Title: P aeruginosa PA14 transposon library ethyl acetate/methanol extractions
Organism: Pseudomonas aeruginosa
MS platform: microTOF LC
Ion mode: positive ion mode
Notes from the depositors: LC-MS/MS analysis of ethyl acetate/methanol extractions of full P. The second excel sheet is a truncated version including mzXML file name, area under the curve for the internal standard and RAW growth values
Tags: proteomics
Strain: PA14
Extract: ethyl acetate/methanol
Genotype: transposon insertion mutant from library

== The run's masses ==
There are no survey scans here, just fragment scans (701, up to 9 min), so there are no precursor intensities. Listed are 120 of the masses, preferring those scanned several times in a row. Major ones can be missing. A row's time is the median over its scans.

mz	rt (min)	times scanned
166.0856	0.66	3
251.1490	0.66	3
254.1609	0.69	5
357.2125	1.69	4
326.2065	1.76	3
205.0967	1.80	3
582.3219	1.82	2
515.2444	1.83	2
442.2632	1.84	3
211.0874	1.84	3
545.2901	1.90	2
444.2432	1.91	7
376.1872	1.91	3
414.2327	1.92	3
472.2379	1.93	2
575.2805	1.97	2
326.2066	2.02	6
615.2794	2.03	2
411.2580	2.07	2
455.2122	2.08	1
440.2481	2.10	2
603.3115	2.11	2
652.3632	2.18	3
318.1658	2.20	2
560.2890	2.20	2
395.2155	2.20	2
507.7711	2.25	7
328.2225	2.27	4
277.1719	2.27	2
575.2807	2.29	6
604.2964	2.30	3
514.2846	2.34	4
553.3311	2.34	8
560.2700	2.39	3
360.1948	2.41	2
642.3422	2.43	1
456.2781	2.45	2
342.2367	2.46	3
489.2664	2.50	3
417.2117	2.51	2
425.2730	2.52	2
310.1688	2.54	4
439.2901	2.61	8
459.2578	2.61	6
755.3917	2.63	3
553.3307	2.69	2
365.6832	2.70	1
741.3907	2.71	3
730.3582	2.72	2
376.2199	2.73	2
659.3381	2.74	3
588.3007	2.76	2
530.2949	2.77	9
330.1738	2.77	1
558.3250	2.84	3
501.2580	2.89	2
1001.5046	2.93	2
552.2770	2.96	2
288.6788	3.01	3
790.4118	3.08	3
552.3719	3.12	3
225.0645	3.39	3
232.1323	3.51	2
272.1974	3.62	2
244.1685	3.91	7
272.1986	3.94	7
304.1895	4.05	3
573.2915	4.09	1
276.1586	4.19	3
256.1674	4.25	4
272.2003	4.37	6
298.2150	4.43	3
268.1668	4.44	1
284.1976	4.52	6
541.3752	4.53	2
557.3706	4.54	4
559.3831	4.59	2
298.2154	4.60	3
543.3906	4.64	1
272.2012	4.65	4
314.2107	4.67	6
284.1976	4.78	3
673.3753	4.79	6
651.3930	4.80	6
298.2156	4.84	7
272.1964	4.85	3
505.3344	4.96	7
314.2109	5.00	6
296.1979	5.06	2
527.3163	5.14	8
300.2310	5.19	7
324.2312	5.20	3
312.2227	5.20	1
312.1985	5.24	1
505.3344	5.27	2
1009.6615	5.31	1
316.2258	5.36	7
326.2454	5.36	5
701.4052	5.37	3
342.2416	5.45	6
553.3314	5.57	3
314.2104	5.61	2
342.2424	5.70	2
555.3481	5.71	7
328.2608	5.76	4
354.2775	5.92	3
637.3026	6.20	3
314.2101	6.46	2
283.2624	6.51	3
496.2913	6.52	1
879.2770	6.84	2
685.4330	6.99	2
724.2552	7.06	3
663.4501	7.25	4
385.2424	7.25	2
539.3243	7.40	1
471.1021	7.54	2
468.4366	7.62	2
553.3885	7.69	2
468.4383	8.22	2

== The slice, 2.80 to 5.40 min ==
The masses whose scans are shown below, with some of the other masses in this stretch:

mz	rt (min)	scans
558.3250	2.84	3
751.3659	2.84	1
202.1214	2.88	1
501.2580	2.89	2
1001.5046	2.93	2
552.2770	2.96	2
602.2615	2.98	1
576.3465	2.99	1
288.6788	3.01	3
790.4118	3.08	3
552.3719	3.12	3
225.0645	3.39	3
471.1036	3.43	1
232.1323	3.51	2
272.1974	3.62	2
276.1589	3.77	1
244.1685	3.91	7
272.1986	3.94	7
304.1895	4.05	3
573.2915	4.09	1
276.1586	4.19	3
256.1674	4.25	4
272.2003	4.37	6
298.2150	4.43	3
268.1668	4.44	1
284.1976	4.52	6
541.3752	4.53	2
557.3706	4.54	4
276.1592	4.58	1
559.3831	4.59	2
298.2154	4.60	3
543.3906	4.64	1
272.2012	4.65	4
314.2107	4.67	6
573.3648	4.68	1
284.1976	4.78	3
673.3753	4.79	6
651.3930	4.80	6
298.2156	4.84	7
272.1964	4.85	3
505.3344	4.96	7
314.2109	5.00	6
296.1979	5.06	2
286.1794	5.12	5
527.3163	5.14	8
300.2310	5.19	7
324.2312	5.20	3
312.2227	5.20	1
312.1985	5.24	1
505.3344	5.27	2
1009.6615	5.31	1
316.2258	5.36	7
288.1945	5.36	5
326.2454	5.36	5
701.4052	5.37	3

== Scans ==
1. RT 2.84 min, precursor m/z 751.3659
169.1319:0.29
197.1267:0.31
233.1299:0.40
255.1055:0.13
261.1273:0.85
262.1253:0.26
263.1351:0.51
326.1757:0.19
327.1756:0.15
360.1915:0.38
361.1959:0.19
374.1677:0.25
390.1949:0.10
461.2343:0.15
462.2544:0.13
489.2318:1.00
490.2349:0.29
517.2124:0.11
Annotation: Tentatively CC(C)C(NC(=O)C1CCCN1C(=O)C(N)Cc1ccc(O)cc1)C(=O)NC(CCC(=O)O)C(=O)N1CCCC1C(=O)NC(Cc1ccccc1)C(=O)O or a related isomer (C38H50N6O10, [M+H]+). (p = 0.51).
Fragment ions: 261.1273 C19H17O+; 263.1351 C9H19N4O5+; 326.1757 C20H24NO3+

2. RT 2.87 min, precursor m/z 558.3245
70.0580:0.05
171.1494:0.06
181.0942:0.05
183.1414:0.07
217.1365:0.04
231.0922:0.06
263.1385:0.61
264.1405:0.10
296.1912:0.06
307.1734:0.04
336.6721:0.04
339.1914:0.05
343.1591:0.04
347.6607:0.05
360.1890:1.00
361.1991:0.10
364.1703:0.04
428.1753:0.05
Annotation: Likely CC(C)C(N)C(=O)NC(C(=O)N1CCCC1C(=O)N1CCCC1C(=O)NC(Cc1ccccc1)C(=O)O)C(C)C or a close isomer (C29H43N5O6, [M+H]+). (p = 0.74). Likely class: Polypeptides. This scan alone may not settle the call.
Fragment ions: 171.1494 C9H19N2O+; 181.0942 C4H13N4O4+; 231.0922 C16H11N2+; 263.1385 C14H19N2O3+; 296.1912 C10H26N5O5+; 343.1591 C14H23N4O6+; 361.1991 C21H29O5+

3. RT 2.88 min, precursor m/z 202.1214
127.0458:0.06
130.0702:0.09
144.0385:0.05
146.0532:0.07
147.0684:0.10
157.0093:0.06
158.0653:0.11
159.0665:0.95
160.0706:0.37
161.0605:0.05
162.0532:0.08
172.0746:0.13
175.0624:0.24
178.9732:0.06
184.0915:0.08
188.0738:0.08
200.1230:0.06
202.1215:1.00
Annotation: C13H16NO+; most likely C13H15NO as [M+H]+. No structure assigned. (p = 0.80). Likely class: Quinolines and derivatives.
Fragment ions: 172.0746 C11H10NO+; 202.1215 C13H16NO+ precursor
Chance of each structure for C13H15NO [M+H]+: 2-butyl-1H-quinolin-4-one, CCCCc1cc(=O)c2ccccc2[nH]1 16%; 2-(2-methylpropyl)-1H-quinolin-4-one, CC(C)Cc1cc(=O)c2ccccc2[nH]1 13%; not listed 71%

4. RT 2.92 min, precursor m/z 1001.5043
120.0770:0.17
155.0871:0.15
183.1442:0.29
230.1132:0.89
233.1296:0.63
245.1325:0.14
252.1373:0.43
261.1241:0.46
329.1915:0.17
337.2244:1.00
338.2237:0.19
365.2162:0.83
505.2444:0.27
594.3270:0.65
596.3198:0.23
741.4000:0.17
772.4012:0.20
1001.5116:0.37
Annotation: Tentatively CCC(C)C(NC(=O)C1CCCN1C(=O)CNC(=O)C1CCCN1C(=O)C(Cc1ccccc1)NC(=O)C1CCCN1C(=O)C(N)Cc1ccc(O)cc1)C(=O)N1CCCC1C(=O)NC(CC(N)=O)C(=O)O or a related isomer (C50H68N10O12, [M+H]+). (p = 0.51).
Fragment ions: 120.0770 C3H10N3O2+; 252.1373 C17H18NO+; 1001.5116 C50H69N10O12+ precursor
Chance of each structure for C50H68N10O12 [M+H]+: CCC(C)C(NC(=O)C1CCCN1C(=O)CNC(=O)C1CCCN1C(=O)C(Cc1ccccc1)NC(=O)C1CCCN1C(=O)C(N)Cc1ccc(O)cc1)C(=O)N1CCCC1C(=O)NC(CC(N)=O)C(=O)O 30%; not listed 70%

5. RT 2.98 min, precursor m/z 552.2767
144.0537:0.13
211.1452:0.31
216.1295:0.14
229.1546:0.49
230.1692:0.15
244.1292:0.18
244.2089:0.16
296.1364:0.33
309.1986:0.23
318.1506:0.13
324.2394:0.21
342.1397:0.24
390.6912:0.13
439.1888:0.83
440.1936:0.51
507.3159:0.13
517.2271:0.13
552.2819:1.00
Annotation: Tentative composition C27H39N5NaO6+. This ion alone may not settle the call. (p = 0.64).
Fragment ions: 216.1295 C7H19N3NaO3+; 552.2819 C27H39N5NaO6+ precursor

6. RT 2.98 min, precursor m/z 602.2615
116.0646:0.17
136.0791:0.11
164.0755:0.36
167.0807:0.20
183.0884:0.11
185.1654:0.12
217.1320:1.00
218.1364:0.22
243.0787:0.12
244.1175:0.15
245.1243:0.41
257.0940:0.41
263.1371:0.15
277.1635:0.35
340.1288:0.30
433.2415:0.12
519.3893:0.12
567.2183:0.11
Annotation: C29H40N5O7S+; most likely C29H39N5O7S as [M+H]+. No structure assigned. This scan alone may not settle the call. (p = 0.75).
Fragment ions: 136.0791 C5H14NOS+; 164.0755 C6H14NO2S+; 167.0807 C8H11N2O2+; 185.1654 C10H21N2O+; 245.1243 C9H17N4O4+
Chance of each structure for C29H39N5O7S [M+H]+: CSCCC(NC(=O)C1CCC(=O)N1)C(=O)N1CCCC1C(=O)NC(Cc1ccccc1)C(=O)N1CCCC1C(=O)O (in silico) 16%; not listed 84%

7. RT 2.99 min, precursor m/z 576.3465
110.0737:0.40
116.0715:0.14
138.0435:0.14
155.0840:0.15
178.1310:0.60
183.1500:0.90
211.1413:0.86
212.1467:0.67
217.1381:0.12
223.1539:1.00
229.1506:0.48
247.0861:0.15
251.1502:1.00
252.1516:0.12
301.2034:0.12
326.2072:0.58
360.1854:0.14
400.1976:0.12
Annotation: Tentative composition C28H46N7O6+. This scan alone may not settle the call. (p = 0.55).
Fragment ions: 116.0715 C5H10NO2+; 155.0840 C12H11+; 183.1500 C10H19N2O+; 211.1413 C6H19N4O4+; 247.0861 C16H11N2O+; 360.1854 C14H26N5O6+
Chance of each structure for C28H45N7O6 [M+H]+: CC(C)CC(NC(=O)C1CCCN1C(=O)C(CC(C)C)NC(=O)C(N)Cc1cnc[nH]1)C(=O)N1CCCC1C(=O)O 7%; CC(C)CC(N)C(=O)NC(Cc1cnc[nH]1)C(=O)N1CCCC1C(=O)NC(CC(C)C)C(=O)N1CCCC1C(=O)O (in silico) 3%; CCC(C)C(NC(=O)C1CCCN1C(=O)C(NC(=O)C(N)Cc1cnc[nH]1)C(C)CC)C(=O)N1CCCC1C(=O)O (in silico) 3%; not listed 87%

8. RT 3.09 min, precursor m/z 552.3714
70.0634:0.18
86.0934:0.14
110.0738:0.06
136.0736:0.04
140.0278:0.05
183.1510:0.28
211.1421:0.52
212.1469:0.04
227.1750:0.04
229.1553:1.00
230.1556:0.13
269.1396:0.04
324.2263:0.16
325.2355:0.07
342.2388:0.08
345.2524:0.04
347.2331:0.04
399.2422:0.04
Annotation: C28H50N5O6+; most likely C28H49N5O6 as [M+H]+. No structure assigned. This scan alone may not settle the call. (p = 0.80).
Fragment ions: 70.0634 C4H8N+; 183.1510 C10H19N2O+; 227.1750 C12H23N2O2+; 229.1553 C11H21N2O3+
Chance of each structure for C28H49N5O6 [M+H]+: CCC(C)C(N)C(=O)N1CCCC1C(=O)NC(C(=O)N1CCCC1C(=O)NC(C(=O)O)C(C)CC)C(C)CC (in silico) 11%; CC(C)CC(N)C(=O)N1CCCC1C(=O)NC(CC(C)C)C(=O)N1CCCC1C(=O)NC(CC(C)C)C(=O)O 4%; not listed 85%

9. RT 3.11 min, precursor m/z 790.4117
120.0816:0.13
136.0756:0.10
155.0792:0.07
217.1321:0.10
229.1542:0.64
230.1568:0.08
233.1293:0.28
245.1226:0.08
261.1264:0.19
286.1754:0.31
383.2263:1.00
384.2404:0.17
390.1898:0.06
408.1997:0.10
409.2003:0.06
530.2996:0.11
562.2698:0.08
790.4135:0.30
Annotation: Likely CCC(C)C(NC(=O)C1CCCN1C(=O)CNC(=O)C1CCCN1C(=O)C(Cc1ccccc1)NC(=O)C1CCCN1C(=O)C(N)Cc1ccc(O)cc1)C(=O)O or a close isomer (C41H55N7O9, [M+H]+). (p = 0.71).
Fragment ions: 120.0816 C8H10N+; 136.0756 C8H10NO+; 229.1542 C11H21N2O3+; 233.1293 C13H17N2O2+; 261.1264 C19H17O+; 790.4135 C41H56N7O9+ precursor

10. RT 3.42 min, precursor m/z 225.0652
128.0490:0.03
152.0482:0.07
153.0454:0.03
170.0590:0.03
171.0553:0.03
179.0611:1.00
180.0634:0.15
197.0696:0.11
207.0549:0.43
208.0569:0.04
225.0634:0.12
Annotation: C13H8N2O2, seen as [M+H]+; assigned to phenazine-1-carboxylic acid, O=C(O)c1cccc2nc3ccccc3nc12. (p = 0.95). Likely class: Diazanaphthalenes.
Fragment ions: 152.0482 C11H6N+; 179.0611 C12H7N2+; 197.0696 C12H9N2O+; 207.0549 C13H7N2O+; 225.0634 C13H9N2O2+ precursor
Chance of each structure for C13H8N2O2 [M+H]+: phenazine-1-carboxylic acid, O=C(O)c1cccc2nc3ccccc3nc12 95%; not listed 5%

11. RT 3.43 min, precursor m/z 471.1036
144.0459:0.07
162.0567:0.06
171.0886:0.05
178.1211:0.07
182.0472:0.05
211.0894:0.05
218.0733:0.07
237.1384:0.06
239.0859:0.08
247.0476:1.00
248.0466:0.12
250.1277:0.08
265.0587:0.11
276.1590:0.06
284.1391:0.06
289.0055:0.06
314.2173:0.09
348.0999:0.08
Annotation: Appears at about the same time as scan 10, and together they fit one molecule, C13H8N2O2, as [M+H]+ there and [2M+Na]+ here. The ion is then C26H16N4NaO4+.
Fragment ions: 144.0459 C9H6NO+; 162.0567 C9H8NO2+; 239.0859 C19H11+

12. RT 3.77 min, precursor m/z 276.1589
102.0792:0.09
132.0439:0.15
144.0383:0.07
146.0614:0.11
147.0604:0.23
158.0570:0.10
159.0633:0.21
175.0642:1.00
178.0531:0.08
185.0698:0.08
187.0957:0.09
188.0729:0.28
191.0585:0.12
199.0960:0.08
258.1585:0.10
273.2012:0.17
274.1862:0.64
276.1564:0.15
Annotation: Tentative composition C16H22NO3+. Some main peaks are unassigned, so the spectrum may be mixed.

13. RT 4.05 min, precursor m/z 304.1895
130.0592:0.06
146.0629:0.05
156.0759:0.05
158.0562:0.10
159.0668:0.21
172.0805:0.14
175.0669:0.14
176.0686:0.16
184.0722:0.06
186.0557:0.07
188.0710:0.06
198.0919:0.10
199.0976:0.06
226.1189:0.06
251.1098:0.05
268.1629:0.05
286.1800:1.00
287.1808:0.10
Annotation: Tentative composition C18H26NO3+. (p = 0.57).
Fragment ions: 176.0686 C10H10NO2+; 188.0710 C11H10NO2+; 286.1800 C18H24NO2+

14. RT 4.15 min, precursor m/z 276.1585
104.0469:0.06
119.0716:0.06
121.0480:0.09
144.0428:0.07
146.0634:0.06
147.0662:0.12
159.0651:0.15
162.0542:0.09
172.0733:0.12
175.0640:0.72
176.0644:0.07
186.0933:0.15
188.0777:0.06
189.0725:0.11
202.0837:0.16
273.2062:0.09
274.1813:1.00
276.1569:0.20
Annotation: C16H22NO3+; most likely C16H21NO3 as [M+H]+. No structure assigned. Some main peaks are unassigned, so the spectrum may be mixed.

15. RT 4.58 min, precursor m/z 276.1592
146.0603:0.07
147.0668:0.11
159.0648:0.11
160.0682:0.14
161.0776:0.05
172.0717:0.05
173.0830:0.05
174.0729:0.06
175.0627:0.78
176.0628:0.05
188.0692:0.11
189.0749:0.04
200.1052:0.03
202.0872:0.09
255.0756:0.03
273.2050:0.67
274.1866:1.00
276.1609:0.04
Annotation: C16H22NO3+; most likely C16H21NO3 as [M+H]+. No structure assigned. Some main peaks are unassigned, so the spectrum may be mixed.

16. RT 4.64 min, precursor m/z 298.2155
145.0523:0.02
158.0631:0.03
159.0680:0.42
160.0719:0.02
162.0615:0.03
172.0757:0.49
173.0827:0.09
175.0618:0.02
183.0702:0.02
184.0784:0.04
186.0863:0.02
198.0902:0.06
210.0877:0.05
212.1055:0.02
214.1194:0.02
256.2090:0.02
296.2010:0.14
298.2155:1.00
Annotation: Tentatively CCCCCCCCC=CCc1cc(=O)c2ccccc2[nH]1 or a related isomer (C20H27NO, [M+H]+). (p = 0.50).
Fragment ions: 172.0757 C11H10NO+; 198.0902 C13H12NO+; 212.1055 C14H14NO+; 256.2090 C18H26N+; 298.2155 C20H28NO+ precursor

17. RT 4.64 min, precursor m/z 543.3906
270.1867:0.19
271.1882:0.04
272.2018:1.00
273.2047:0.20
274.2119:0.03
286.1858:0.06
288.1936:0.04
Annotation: Tentative composition C36H51N2O2+. (p = 0.82).
Fragment ions: 270.1867 C18H24NO+; 272.2018 C18H26NO+

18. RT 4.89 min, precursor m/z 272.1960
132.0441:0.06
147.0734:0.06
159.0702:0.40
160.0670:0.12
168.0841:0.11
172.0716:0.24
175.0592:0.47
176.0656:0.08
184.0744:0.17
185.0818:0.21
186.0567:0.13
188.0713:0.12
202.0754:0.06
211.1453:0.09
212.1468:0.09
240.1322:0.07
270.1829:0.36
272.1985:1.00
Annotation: Reads as magnesium adduct ion (MgC13H27N3Na+). This scan alone may not settle the call. (p = 0.60)

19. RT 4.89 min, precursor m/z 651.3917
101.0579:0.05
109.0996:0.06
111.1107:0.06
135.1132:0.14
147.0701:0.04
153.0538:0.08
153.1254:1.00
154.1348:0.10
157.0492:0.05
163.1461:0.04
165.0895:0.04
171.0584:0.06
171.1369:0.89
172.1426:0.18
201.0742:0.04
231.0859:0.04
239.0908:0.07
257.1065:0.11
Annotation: Composition C32H59O13+; not identified further. Some main peaks are unassigned, so the spectrum may be mixed.

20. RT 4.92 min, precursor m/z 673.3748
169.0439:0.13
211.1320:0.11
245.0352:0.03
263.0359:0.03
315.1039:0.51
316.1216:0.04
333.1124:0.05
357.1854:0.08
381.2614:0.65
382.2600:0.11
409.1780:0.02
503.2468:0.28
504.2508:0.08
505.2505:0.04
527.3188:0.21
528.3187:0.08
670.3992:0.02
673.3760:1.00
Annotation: Tentatively Rha-Rha-C10-C10, CCCCCCCC(CC(=O)O)OC(=O)CC(CCCCCCC)OC1OC(C)C(O)C(O)C1OC1OC(C)C(O)C(O)C1O or a related isomer (C32H58O13, [M+Na]+). (p = 0.65). Likely class: Fatty Acyls.
Fragment ions: 527.3188 C26H48NaO9+; 673.3760 C32H58NaO13+ precursor

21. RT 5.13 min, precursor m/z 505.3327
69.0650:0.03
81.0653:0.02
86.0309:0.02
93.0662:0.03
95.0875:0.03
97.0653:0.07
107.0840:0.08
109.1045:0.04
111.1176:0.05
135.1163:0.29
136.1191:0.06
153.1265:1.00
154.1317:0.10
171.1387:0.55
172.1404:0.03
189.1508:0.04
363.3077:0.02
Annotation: Likely Rha-C10-C10, CCCCCCCC(CC(=O)O)OC(=O)CC(CCCCCCC)OC1OC(C)C(O)C(O)C1O or a close isomer (C26H48O9, [M+H]+). (p = 0.78). Likely class: Fatty Acyls.
Fragment ions: 97.0653 C6H9O+; 107.0840 C8H11+; 111.1176 C8H15+; 135.1163 C10H15+; 153.1265 C10H17O+; 171.1387 C10H19O2+

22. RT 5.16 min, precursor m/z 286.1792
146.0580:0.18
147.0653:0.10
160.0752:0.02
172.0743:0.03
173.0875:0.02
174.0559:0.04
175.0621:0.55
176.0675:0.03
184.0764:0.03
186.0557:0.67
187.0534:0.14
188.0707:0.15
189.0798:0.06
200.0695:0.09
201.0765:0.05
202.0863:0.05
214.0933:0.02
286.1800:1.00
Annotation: Reads as calcium adduct ion (CaC15H29NNa+). (p = 0.79)

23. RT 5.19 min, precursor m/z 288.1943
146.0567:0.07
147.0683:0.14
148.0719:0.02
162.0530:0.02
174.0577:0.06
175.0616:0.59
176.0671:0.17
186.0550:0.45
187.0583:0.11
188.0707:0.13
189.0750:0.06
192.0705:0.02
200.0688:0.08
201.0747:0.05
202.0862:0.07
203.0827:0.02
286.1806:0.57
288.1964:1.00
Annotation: Composition C18H26NO2+; not identified further.

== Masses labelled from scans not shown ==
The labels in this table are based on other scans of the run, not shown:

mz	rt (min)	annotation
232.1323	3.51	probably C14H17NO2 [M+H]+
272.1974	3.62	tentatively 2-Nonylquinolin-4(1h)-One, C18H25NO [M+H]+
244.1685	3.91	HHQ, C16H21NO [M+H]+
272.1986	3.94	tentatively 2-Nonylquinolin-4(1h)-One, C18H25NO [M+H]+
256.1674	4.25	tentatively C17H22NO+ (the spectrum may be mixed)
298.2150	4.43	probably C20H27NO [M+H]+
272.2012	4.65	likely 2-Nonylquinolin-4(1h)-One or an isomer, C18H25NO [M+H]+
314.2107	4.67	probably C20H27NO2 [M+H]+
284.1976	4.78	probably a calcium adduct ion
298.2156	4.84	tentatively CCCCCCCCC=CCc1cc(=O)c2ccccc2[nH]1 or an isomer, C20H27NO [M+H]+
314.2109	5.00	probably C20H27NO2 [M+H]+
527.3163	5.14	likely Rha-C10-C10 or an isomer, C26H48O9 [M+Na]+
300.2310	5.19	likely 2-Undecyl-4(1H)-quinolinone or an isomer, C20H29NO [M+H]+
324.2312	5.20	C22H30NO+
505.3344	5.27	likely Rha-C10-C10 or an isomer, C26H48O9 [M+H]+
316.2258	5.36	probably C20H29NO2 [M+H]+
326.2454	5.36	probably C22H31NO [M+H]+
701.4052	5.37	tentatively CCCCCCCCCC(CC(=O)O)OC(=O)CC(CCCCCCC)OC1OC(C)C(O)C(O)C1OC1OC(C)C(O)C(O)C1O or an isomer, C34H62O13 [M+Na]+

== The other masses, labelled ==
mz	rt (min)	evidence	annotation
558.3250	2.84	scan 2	likely CC(C)C(N)C(=O)NC(C(=O)N1CCCC1C(=O)N1CCCC1C(=O)NC(Cc1ccccc1)C(=O)O)C(C)C or an isomer, C29H43N5O6 [M+H]+
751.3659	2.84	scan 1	tentatively CC(C)C(NC(=O)C1CCCN1C(=O)C(N)Cc1ccc(O)cc1)C(=O)NC(CCC(=O)O)C(=O)N1CCCC1C(=O)NC(Cc1ccccc1)C(=O)O or an isomer, C38H50N6O10 [M+H]+
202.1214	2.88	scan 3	probably C13H15NO [M+H]+
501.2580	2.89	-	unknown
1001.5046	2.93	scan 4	tentatively CCC(C)C(NC(=O)C1CCCN1C(=O)CNC(=O)C1CCCN1C(=O)C(Cc1ccccc1)NC(=O)C1CCCN1C(=O)C(N)Cc1ccc(O)cc1)C(=O)N1CCCC1C(=O)NC(CC(N)=O)C(=O)O or an isomer, C50H68N10O12 [M+H]+
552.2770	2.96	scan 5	tentatively C27H39N5NaO6+
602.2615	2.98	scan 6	probably C29H39N5O7S [M+H]+
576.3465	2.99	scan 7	tentatively C28H46N7O6+
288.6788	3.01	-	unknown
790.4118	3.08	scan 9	likely CCC(C)C(NC(=O)C1CCCN1C(=O)CNC(=O)C1CCCN1C(=O)C(Cc1ccccc1)NC(=O)C1CCCN1C(=O)C(N)Cc1ccc(O)cc1)C(=O)O or an isomer, C41H55N7O9 [M+H]+
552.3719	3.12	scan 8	probably C28H49N5O6 [M+H]+
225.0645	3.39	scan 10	phenazine-1-carboxylic acid, C13H8N2O2 [M+H]+
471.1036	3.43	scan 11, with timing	probably [2M+Na]+ of the molecule that gives 225.0645 (phenazine-1-carboxylic acid)
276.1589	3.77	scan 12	tentatively C16H22NO3+ (the spectrum may be mixed)
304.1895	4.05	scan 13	tentatively C18H26NO3+
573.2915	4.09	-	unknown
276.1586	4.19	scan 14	probably C16H21NO3 [M+H]+ (the spectrum may be mixed)
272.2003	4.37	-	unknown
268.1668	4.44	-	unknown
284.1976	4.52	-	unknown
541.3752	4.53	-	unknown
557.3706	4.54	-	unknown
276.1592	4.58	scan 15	probably C16H21NO3 [M+H]+ (the spectrum may be mixed)
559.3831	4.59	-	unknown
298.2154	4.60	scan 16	tentatively CCCCCCCCC=CCc1cc(=O)c2ccccc2[nH]1 or an isomer, C20H27NO [M+H]+
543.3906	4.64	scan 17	tentatively C36H51N2O2+
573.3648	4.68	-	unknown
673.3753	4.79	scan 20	tentatively Rha-Rha-C10-C10 or an isomer, C32H58O13 [M+Na]+
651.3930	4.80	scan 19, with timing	probably [M+H]+ of the molecule that gives 673.3753 (tentatively Rha-Rha-C10-C10 or an isomer)
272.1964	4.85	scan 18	probably a magnesium adduct ion
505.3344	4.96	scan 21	likely Rha-C10-C10 or an isomer, C26H48O9 [M+H]+
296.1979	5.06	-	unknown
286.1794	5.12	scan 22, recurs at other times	probably a calcium adduct ion (perhaps background, or a peak's tail)
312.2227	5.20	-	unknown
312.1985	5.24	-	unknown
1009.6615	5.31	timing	probably [2M+H]+ of the molecule that gives 505.3344 (likely Rha-C10-C10 or an isomer)
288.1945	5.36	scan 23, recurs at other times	probably C18H26NO2+ (perhaps background, or a peak's tail)

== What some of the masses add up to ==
- At 3.39 min, 2 masses probably come from one molecule, phenazine-1-carboxylic acid (C13H8N2O2): 225.0645 [M+H]+ and 471.1036 [2M+Na]+.
- At 4.79 min, 2 masses probably come from one molecule, tentatively Rha-Rha-C10-C10 or an isomer (C32H58O13): 673.3753 [M+Na]+ and 651.3930 [M+H]+.
- At 5.27 min, 2 masses probably come from one molecule, likely Rha-C10-C10 or an isomer (C26H48O9): 505.3344 [M+H]+ and 1009.6615 [2M+H]+.